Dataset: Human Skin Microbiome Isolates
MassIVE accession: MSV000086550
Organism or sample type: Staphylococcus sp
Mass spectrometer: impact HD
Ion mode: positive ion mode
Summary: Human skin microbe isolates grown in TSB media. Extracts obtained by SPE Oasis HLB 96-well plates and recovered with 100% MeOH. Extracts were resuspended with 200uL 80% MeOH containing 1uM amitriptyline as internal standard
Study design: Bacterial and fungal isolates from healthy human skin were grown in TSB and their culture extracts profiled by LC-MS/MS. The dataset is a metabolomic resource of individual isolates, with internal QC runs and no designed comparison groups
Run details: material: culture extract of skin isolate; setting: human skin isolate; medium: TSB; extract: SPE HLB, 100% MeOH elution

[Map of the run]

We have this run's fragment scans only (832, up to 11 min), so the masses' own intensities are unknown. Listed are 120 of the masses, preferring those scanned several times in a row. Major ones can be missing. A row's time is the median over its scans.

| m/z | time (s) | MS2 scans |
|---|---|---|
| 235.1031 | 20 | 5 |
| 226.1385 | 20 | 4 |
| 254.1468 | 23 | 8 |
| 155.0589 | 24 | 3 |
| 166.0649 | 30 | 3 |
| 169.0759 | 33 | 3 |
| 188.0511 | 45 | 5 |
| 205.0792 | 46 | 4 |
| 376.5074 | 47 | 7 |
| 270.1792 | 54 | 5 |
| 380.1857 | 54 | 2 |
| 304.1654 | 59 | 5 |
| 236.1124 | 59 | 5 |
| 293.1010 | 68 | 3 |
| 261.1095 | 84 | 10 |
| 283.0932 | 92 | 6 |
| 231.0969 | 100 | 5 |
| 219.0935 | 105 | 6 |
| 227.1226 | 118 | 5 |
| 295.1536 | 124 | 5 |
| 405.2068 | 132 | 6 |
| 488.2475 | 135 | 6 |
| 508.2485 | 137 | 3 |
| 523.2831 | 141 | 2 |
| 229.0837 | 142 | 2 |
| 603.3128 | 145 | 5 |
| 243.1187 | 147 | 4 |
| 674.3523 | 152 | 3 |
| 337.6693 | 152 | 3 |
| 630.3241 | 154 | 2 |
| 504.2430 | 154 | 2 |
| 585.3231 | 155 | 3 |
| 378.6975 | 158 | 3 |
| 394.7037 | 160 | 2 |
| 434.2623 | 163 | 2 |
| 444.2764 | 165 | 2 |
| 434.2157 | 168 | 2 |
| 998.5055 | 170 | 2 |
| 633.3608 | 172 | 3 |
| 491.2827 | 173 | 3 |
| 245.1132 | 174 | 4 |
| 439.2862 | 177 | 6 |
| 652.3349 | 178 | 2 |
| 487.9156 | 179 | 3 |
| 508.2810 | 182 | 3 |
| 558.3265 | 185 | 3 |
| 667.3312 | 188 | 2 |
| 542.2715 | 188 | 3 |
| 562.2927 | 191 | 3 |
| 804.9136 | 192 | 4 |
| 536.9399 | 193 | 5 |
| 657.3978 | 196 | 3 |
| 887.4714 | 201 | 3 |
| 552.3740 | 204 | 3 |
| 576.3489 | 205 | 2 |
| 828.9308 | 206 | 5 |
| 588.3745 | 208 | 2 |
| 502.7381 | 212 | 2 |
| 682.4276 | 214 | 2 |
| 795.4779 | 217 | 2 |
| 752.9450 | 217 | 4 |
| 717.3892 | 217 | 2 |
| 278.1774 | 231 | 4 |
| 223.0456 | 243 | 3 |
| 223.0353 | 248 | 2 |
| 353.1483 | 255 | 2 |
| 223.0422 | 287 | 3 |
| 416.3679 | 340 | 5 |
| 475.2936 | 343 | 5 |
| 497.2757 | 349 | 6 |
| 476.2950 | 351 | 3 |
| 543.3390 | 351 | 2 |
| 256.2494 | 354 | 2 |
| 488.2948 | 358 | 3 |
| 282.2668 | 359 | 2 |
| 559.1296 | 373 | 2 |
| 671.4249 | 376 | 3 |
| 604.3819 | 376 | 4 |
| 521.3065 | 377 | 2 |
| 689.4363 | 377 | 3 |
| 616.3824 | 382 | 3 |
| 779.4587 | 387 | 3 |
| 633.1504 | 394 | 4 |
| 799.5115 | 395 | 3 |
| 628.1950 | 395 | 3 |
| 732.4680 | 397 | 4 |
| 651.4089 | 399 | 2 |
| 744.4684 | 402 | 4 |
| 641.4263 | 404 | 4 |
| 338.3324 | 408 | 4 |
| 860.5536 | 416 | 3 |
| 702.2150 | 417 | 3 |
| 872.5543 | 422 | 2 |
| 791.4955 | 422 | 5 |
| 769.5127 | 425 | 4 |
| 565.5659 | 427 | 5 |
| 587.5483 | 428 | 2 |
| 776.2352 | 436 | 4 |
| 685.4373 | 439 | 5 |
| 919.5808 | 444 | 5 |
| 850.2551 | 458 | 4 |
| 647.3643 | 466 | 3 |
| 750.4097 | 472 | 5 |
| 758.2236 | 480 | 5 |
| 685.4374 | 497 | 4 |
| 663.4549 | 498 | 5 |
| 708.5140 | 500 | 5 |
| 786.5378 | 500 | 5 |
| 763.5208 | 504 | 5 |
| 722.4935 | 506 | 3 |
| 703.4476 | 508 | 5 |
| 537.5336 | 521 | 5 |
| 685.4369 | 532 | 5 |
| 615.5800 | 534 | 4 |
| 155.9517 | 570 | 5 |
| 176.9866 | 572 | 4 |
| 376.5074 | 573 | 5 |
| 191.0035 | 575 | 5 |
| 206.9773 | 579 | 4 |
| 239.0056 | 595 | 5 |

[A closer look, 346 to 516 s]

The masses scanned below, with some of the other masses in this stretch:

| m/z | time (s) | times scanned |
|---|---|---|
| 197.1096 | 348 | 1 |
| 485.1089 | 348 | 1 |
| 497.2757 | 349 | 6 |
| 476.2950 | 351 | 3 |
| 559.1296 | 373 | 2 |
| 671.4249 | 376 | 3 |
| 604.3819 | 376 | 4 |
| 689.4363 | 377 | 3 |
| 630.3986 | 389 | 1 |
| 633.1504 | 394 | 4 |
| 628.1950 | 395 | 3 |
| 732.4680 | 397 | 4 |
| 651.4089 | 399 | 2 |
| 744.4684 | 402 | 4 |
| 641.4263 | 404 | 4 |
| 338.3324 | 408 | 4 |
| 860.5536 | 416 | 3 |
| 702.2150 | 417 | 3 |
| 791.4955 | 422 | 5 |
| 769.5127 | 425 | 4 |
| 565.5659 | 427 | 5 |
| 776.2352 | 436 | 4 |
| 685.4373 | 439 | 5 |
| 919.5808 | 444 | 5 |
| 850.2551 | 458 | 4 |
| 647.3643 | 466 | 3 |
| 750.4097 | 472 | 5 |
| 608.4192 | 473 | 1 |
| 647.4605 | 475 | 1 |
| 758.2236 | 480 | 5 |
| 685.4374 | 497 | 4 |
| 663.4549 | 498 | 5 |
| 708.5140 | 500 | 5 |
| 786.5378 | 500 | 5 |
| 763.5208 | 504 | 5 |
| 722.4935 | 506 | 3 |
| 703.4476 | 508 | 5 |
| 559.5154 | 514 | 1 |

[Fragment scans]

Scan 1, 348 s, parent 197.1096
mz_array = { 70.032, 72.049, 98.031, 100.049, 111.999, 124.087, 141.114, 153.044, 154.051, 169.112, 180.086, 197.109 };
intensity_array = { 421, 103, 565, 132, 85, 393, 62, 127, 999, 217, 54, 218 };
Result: Unknown.

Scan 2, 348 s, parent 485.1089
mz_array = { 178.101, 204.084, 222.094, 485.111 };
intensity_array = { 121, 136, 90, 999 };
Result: Reads as siloxane background ion. This scan alone may not settle the call. (p = 0.93)

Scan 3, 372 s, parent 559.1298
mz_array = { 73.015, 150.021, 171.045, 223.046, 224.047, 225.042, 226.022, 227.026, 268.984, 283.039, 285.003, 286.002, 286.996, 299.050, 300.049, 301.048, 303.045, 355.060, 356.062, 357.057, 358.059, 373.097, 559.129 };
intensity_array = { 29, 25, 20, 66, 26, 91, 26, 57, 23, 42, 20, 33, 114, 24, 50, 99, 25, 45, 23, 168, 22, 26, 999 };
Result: Ion formula probably C26H25ClN6NaO3S+. This scan alone may not settle the call. (p = 0.69).
Chance of each structure for C26H25ClN6O3S [M+Na]+: N#CCCN(C1CCCC1)S(=O)(=O)c1ccc(Nc2ncc3c(n2)-c2ccc(Cl)cc2NC(=O)C3)cc1 8%; [C-]#[N+]CCN(C1CCCC1)S(=O)(=O)c1ccc(Nc2ncc3c(n2)-c2ccc(Cl)cc2NC(=O)C3)cc1 3%; something else 89%
Fragment ions: 223.046 C6H9ClN6Na+; 226.022 C9H5N3NaO3+; 285.003 C12H7ClN2NaO3+; 356.062 C18H15ClN3OS+; 559.129 C26H25ClN6NaO3S+ (precursor)

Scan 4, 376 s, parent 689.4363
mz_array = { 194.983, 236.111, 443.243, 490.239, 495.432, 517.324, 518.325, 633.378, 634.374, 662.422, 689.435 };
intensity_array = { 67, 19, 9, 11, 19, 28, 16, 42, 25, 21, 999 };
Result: Ion formula probably C34H67NaO10P+. This scan alone may not settle the call.

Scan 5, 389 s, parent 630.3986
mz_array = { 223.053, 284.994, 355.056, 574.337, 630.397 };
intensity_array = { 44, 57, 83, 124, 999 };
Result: Ion formula probably C34H57NNaO8+.

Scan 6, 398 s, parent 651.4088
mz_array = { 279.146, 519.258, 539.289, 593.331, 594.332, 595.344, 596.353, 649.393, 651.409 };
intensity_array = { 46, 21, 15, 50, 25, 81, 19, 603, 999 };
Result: Ion formula probably C34H60NaO10+. This scan alone may not settle the call.

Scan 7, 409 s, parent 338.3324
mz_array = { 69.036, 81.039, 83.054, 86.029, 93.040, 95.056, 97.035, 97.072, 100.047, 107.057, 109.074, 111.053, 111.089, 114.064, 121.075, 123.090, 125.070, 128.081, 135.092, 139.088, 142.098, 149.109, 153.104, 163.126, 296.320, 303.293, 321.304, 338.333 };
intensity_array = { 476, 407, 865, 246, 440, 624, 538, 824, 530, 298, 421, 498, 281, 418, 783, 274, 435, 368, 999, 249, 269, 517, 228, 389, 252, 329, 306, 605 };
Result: Mass differences fit C2H2O to 296.320. Low-mass fragments fit 128.081 C5H10N3O+.

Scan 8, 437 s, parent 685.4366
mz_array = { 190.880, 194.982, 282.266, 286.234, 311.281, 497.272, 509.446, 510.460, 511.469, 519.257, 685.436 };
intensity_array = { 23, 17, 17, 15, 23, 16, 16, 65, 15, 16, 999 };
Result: Ion formula probably C37H67O7P2+. This scan alone may not settle the call.

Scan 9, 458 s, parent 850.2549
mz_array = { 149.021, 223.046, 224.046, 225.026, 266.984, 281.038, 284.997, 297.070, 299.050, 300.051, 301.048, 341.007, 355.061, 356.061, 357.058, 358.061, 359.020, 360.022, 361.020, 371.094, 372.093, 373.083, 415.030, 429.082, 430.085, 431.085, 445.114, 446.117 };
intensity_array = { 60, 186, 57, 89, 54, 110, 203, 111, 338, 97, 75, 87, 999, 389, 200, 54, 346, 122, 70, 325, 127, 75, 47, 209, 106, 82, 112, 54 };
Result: Ion formula probably C42H44NO18+. Another ion of the same compound would help confirm this. (p = 0.77).
Fragment ions: 284.997 C6H7NO12+•; 356.061 C14H14NO10+; 361.020 C16H9O10+; 415.030 C19H11O11+; 429.082 C21H17O10+; 445.114 C22H21O10+

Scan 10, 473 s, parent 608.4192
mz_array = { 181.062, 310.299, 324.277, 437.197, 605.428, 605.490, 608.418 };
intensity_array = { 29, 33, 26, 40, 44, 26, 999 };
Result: Ion formula probably C31H64NO6P2+. This scan alone may not settle the call.

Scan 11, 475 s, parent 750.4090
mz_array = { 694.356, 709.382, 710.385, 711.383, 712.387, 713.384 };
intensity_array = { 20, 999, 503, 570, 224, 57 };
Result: Unassigned.

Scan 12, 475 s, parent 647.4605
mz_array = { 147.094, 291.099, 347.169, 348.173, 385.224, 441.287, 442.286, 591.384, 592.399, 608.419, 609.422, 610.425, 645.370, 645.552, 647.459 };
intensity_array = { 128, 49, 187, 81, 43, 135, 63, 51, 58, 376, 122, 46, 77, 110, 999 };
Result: Ion formula probably C42H64O3P+. The call may need more than this one scan.

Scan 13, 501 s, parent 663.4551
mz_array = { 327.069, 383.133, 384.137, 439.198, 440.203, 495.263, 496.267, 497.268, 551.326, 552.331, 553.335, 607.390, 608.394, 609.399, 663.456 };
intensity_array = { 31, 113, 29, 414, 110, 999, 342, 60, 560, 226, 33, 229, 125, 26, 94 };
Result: Ion formula C42H64O4P+; adduct and structure open. This scan alone may not settle the call.

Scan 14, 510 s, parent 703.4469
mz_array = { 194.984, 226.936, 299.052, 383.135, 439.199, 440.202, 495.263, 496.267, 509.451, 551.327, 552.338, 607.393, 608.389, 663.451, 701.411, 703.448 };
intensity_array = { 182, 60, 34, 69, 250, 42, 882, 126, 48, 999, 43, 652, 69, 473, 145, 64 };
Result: Ion formula probably C42H65NaO5P+. (p = 0.87).
Fragment ions: 495.263 C28H41NaO4P+; 607.393 C38H56O4P+; 703.448 C42H65NaO5P+ (precursor)

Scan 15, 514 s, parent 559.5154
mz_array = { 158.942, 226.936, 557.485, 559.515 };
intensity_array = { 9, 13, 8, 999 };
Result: Reads as inorganic or metal-containing ion. This scan alone may not settle the call. (p = 0.78)

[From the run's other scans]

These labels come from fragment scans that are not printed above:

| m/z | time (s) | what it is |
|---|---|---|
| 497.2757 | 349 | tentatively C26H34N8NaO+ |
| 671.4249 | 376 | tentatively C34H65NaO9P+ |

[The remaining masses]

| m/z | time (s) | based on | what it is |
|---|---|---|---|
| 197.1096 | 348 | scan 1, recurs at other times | unknown (perhaps background, or a peak's tail) |
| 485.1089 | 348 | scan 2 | probably a siloxane background ion |
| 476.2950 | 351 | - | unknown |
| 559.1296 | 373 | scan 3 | tentatively C26H25ClN6NaO3S+ |
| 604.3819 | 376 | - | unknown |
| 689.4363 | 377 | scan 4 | tentatively C34H67NaO10P+ |
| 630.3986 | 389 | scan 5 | tentatively C34H57NNaO8+ |
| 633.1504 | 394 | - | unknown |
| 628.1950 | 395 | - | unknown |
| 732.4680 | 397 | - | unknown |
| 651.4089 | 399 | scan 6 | tentatively C34H60NaO10+ |
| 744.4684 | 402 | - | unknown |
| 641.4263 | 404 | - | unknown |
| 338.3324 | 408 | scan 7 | unknown |
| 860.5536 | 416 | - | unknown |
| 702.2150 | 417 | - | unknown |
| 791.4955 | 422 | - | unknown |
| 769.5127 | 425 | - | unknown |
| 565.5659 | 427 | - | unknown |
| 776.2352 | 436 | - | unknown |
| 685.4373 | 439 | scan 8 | tentatively C37H67O7P2+ |
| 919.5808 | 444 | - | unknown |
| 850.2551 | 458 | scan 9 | tentatively C42H44NO18+ |
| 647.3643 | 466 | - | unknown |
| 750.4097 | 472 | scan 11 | unknown |
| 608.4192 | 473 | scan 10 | tentatively C31H64NO6P2+ |
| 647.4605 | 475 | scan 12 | tentatively C42H64O3P+ |
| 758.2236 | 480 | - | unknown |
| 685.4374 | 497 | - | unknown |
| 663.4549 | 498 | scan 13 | probably C42H64O4P+ |
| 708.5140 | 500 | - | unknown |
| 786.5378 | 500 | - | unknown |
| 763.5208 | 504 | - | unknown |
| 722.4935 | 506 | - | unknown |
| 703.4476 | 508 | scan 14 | tentatively C42H65NaO5P+ |
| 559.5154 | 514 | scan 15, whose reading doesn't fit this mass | unknown |